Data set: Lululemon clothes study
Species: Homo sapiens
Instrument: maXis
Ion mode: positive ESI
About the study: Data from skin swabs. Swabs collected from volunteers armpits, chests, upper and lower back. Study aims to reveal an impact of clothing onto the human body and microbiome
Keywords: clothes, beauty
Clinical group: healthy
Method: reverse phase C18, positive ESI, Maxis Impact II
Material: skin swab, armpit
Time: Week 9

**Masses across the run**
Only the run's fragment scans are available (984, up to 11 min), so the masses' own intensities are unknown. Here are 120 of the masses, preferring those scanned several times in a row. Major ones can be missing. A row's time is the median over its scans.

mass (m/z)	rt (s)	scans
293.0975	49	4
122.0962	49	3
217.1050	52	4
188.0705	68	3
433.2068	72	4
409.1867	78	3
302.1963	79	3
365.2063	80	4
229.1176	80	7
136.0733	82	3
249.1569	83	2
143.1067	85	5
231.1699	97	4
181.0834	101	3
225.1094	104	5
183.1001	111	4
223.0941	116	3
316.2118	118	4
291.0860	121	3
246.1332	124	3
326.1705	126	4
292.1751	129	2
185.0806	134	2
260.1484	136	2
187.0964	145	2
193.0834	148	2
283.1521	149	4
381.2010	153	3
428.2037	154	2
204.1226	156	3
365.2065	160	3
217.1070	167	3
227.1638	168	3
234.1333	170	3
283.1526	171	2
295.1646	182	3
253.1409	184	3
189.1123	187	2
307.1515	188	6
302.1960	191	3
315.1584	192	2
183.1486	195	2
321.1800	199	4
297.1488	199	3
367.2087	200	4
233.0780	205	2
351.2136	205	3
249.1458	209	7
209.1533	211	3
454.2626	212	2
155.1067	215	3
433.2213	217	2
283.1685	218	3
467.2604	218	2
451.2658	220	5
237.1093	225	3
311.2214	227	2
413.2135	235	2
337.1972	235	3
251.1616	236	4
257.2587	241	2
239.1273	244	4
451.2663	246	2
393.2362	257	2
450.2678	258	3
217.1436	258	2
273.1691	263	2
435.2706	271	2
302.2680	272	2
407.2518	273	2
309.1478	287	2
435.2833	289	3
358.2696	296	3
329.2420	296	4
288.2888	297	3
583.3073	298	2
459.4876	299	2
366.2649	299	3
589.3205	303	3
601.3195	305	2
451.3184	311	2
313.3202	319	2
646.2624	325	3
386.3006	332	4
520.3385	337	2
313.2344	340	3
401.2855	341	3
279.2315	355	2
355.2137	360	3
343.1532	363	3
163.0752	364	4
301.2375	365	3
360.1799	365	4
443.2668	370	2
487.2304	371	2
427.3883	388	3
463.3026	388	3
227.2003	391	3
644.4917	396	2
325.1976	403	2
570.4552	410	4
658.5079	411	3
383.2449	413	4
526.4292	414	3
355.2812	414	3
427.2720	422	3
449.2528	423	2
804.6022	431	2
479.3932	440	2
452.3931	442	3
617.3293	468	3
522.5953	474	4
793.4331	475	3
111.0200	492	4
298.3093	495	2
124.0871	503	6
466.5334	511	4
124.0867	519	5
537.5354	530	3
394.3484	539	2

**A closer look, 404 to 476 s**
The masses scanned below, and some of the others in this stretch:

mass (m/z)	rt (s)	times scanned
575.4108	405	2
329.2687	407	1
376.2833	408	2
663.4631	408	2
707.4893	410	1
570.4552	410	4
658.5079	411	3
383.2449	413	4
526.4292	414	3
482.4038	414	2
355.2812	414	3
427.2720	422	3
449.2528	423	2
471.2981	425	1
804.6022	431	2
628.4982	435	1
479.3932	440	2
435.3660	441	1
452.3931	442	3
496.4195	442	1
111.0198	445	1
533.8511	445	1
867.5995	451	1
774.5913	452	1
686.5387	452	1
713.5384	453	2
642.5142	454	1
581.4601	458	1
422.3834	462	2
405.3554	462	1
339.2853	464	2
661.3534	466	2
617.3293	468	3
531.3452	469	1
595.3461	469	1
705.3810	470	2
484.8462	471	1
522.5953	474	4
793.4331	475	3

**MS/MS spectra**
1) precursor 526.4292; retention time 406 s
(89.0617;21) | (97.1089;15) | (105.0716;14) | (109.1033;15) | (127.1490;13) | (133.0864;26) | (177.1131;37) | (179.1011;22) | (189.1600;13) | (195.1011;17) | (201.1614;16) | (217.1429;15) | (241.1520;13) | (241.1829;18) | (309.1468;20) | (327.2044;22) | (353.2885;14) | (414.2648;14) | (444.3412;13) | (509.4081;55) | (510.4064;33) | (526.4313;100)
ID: Ion formula probably C27H60NO8+. Likely class: Organooxygen compounds. This scan alone may not settle the call.
Assigned peaks: 526.4313: precursor; 510.4064: C26H56NO8+ (CH4 lost); 509.4081: C27H57O8+ (NH3 lost); 327.2044: C14H31O8+; 217.1429: C11H21O4+; 195.1011: C11H15O3+; 127.1490: C9H19+; 105.0716: C8H9+

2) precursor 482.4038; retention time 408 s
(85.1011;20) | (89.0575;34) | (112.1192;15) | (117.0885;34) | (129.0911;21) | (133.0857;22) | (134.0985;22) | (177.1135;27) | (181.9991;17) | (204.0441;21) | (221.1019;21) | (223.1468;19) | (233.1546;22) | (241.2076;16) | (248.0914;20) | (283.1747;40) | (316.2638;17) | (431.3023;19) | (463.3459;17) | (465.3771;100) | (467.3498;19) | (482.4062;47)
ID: Ion formula C25H56NO7+; adduct and structure open. This scan alone may not settle the call.

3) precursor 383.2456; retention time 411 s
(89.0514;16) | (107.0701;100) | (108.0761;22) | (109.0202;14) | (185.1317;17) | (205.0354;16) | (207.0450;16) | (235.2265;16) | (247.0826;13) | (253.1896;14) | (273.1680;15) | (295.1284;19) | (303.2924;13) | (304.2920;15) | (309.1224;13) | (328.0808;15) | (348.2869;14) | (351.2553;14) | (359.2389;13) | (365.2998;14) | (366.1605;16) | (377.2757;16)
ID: Ion formula C18H39O6S+; adduct and structure open. This scan alone may not settle the call. Some main peaks are unassigned, so the spectrum may be mixed.

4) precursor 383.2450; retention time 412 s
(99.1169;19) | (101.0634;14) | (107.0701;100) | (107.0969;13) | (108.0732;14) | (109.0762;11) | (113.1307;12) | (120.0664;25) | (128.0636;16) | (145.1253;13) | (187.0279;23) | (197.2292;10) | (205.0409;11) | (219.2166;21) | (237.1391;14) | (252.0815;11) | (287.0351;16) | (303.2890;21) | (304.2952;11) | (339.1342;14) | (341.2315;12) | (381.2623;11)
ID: Ion formula C18H39O6S+; adduct and structure open. This scan alone may not settle the call.

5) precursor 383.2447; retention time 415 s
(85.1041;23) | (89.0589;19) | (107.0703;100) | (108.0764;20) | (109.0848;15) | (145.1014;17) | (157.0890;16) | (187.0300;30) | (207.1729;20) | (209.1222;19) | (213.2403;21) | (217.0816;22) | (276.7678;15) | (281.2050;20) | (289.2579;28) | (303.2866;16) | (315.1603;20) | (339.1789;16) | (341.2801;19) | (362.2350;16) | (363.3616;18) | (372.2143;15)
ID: Ion formula C18H39O6S+; adduct and structure open. This scan alone may not settle the call. Some main peaks are unassigned, so the spectrum may be mixed.

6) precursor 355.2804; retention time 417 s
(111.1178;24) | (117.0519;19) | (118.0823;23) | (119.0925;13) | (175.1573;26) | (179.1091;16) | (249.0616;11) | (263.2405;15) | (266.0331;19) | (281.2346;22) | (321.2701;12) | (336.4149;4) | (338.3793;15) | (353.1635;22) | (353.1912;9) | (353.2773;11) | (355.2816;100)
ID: Ion formula probably C21H39O4+. This scan alone may not settle the call.

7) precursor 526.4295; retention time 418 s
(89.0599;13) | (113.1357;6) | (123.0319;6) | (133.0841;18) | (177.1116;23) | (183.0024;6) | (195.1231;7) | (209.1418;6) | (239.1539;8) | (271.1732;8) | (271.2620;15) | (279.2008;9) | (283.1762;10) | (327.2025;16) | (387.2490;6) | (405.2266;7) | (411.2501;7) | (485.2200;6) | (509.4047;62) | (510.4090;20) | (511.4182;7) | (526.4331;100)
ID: C27H60NO8+; most likely C27H56O8 as [M+NH4]+. No structure assigned. Likely class: Organooxygen compounds. This scan alone may not settle the call.
Structure candidates for C27H56O8 [M+NH4]+, most likely first: CCCCCCCCCCCCCOCCOCCOCCOCCOCCOCCOCCO: 0.18; CC(C)CCCCCCCCCCOCCOCCOCCOCCOCCOCCOCCO: 0.13; something else: 0.69
Assigned peaks: 526.4331: precursor; 509.4047: C27H57O8+ (NH3 lost); 327.2025: C14H31O8+; 283.1762: C12H27O7+; 271.2620: C17H35O2+; 195.1231: C8H19O5+

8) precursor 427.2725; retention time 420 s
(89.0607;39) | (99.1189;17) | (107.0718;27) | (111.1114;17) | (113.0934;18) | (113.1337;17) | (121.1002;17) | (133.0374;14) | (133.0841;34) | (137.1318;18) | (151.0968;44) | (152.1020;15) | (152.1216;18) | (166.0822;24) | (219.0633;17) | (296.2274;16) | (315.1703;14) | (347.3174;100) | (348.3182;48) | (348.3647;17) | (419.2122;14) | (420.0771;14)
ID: Likely 2-[2-(2-tetradecoxyethoxy)ethoxy]ethyl hydrogen sulfate, CCCCCCCCCCCCCCOCCOCCOCCOS(=O)(=O)O or a close isomer (C20H42O7S, [M+H]+).

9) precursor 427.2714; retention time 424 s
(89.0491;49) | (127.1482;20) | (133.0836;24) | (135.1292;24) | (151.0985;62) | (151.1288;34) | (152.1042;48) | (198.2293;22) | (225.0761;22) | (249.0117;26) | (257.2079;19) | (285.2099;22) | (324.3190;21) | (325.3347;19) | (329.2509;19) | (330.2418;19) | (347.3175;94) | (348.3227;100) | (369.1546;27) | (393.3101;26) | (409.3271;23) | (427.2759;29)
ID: Ion formula C20H43O7S+; adduct and structure open. This scan alone may not settle the call. Some main peaks are unassigned, so the spectrum may be mixed.

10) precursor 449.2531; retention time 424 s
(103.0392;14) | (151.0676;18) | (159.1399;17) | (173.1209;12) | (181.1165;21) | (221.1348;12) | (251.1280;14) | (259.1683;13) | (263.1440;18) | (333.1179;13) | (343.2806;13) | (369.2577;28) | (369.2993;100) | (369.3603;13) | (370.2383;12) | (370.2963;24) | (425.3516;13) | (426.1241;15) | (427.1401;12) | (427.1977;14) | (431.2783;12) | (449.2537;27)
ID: Comes out with scan 8, and together they fit one molecule, C20H42O7S, as [M+H]+ there and [M+Na]+ here. So this ion is probably C20H42NaO7S+.

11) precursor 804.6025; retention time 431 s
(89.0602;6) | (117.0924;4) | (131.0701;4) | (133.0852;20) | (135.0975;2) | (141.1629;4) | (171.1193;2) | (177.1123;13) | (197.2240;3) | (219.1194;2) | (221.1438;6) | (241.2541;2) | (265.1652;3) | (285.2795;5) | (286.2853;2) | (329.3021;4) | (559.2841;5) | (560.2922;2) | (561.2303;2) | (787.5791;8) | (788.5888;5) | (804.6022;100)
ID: Ion formula probably C40H86NO14+. This ion alone may not settle the call.
Assigned peaks: 804.6022: precursor; 787.5791: C40H83O14+ (NH3 lost); 329.3021: C20H41O3+; 285.2795: C18H37O2+; 265.1652: C12H25O6+; 241.2541: C16H33O+; 219.1194: C17H15+; 177.1123: C8H17O4+; 141.1629: C10H21+; 133.0852: C6H13O3+; 131.0701: C6H11O3+; 117.0924: C6H13O2+; 89.0602: C4H9O2+

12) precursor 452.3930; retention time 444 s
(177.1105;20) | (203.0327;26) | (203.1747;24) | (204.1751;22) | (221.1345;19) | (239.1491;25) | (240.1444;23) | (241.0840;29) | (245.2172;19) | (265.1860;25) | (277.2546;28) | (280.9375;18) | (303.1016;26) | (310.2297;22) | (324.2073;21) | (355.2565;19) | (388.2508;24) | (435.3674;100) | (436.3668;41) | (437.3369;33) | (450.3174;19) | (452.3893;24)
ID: Ion formula C24H54NO6+; adduct and structure open. This scan alone may not settle the call.

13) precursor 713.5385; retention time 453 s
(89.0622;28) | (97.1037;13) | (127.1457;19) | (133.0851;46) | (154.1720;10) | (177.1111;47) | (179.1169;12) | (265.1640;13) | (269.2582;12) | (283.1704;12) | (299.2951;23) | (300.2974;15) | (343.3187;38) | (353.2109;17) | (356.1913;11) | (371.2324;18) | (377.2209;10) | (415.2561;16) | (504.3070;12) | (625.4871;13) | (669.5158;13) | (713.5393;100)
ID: Ion formula probably C37H77O12+. Likely class: Organooxygen compounds.
Structure candidates for C37H76O12 [M+H]+, most likely first: CCCCCCCCCCCCCCCOCCOCCOCCOCCOCCOCCOCCOCCOCCOCCOCCO: 0.29; something else: 0.71
Assigned peaks: 713.5393: precursor; 669.5158: C35H73O11+ (C2H4O lost); 625.4871: C33H69O10+ (C4H8O2 lost); 415.2561: C18H39O10+; 377.2209: C18H33O8+; 353.2109: C23H29O3+; 343.3187: C21H43O3+; 299.2951: C19H39O2+; 283.1704: C19H23O2+; 265.1640: C12H25O6+; 177.1111: C8H17O4+; 133.0851: C6H13O3+

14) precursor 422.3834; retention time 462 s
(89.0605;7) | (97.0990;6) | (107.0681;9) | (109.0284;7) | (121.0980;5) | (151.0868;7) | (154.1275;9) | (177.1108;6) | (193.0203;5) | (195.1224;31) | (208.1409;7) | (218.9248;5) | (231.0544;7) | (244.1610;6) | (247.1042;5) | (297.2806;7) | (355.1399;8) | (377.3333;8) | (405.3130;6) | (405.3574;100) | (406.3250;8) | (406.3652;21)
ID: Ion formula probably C23H52NO5+. This scan alone may not settle the call.
Structure candidates for C23H48O5 [M+NH4]+, most likely first: 2-[2-[2-(2-pentadecoxyethoxy)ethoxy]ethoxy]ethanol, CCCCCCCCCCCCCCCOCCOCCOCCOCCO: 0.29; something else: 0.71
Assigned peaks: 405.3574: C23H49O5+ (NH3 lost); 195.1224: C8H19O5+

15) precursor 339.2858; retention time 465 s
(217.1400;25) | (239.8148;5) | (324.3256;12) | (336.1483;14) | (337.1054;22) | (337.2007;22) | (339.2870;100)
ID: Ion formula C19H40NaO3+; adduct and structure open. This ion alone may not settle the call.

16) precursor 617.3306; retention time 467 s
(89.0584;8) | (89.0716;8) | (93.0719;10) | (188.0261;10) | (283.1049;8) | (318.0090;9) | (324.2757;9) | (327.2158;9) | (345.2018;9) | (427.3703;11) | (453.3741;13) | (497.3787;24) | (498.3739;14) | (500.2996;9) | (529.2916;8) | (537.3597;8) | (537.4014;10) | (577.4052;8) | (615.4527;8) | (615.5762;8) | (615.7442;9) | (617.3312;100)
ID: Small ions: 89.0716 C3H9N2O+, 89.0584 C4H9O2+. Possible markers: 89.0584 (polyethylene glycol unit). No confident formula. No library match.

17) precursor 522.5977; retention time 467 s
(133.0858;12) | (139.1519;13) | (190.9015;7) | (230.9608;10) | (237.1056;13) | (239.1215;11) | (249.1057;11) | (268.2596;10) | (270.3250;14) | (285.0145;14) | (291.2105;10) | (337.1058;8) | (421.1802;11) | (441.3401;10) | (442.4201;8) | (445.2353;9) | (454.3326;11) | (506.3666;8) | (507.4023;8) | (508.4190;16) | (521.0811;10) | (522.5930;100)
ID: Ion formula probably C36H76N+. Some main peaks are unassigned, so the spectrum may be mixed.

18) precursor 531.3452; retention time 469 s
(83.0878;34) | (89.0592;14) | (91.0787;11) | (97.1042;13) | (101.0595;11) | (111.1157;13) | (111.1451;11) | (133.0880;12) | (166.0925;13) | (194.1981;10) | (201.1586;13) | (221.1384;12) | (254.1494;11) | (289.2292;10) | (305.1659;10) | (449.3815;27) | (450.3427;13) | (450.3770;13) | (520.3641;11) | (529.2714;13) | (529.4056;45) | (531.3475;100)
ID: Small ions: 111.1157 C8H15+, 89.0592 C4H9O2+. Possible markers: 89.0592 (polyethylene glycol unit). No confident formula. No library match.

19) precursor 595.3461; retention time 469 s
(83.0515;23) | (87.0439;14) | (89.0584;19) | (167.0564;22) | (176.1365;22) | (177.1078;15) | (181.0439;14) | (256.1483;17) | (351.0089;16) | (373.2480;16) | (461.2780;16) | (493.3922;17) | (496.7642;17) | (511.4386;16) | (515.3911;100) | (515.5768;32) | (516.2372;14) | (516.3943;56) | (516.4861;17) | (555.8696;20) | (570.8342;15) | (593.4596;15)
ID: Neutral losses: SO3 to 515.3911. Small ions: 89.0584 C4H9O2+, 87.0439 C4H7O2+. Possible markers: 89.0584 (polyethylene glycol unit). No confident formula. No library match.

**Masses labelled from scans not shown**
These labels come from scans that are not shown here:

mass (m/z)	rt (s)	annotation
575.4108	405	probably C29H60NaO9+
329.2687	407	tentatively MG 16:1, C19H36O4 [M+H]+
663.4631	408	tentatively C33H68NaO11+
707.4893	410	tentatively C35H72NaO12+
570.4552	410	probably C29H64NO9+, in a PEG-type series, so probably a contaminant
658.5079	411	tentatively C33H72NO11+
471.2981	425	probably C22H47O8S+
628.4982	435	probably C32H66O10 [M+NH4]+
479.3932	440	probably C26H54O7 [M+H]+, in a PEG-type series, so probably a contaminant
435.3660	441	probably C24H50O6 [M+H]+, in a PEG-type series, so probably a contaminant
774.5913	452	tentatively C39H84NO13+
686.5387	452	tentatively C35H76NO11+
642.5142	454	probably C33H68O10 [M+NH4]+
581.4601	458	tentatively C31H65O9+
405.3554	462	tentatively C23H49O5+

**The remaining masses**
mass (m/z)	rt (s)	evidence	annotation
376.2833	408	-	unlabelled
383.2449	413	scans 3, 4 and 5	probably C18H39O6S+ (the spectrum may be mixed)
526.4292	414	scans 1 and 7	probably C27H56O8 [M+NH4]+, in a PEG-type series, so probably a contaminant
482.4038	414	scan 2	probably C25H56NO7+, in a PEG-type series, so probably a contaminant
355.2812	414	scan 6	tentatively C21H39O4+
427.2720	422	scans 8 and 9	likely 2-[2-(2-tetradecoxyethoxy)ethoxy]ethyl hydrogen sulfate or an isomer, C20H42O7S [M+H]+, usually a lab contaminant
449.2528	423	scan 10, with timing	probably [M+Na]+ of the molecule that gives 427.2720 (C20H42O7S), usually a lab contaminant
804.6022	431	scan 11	tentatively C40H86NO14+
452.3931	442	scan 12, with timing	probably [M+NH4]+ of the molecule that gives 435.3660 (C24H50O6), in a PEG-type series, so probably a contaminant
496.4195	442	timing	probably [M+NH4]+ of the molecule that gives 479.3932 (C26H54O7), in a PEG-type series, so probably a contaminant
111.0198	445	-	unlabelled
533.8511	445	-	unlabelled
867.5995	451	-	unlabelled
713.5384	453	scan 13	tentatively C37H77O12+
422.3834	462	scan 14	tentatively C23H52NO5+
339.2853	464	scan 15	probably C19H40NaO3+
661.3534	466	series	probably a PEG-type polymer or detergent, in a series 44.026 Da apart in neutral mass
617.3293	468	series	probably a PEG-type polymer or detergent, in a series 44.026 Da apart in neutral mass
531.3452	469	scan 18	unlabelled
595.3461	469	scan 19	unlabelled
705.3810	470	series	probably a PEG-type polymer or detergent, in a series 44.026 Da apart in neutral mass
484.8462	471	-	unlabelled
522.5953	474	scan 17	tentatively C36H76N+ (the spectrum may be mixed)
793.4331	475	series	probably a PEG-type polymer or detergent, in a series 44.026 Da apart in neutral mass

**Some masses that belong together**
- At 422 s, 2 masses probably come from one molecule, likely 2-[2-(2-tetradecoxyethoxy)ethoxy]ethyl hydrogen sulfate or an isomer (C20H42O7S), usually a lab contaminant: 427.2720 [M+H]+ and 449.2528 [M+Na]+.
- At 440 s, 2 masses probably come from one molecule, C26H54O7, in a PEG-type series, so probably a contaminant: 479.3932 [M+H]+ and 496.4195 [M+NH4]+.
- At 441 s, 2 masses probably come from one molecule, C24H50O6, in a PEG-type series, so probably a contaminant: 435.3660 [M+H]+ and 452.3931 [M+NH4]+.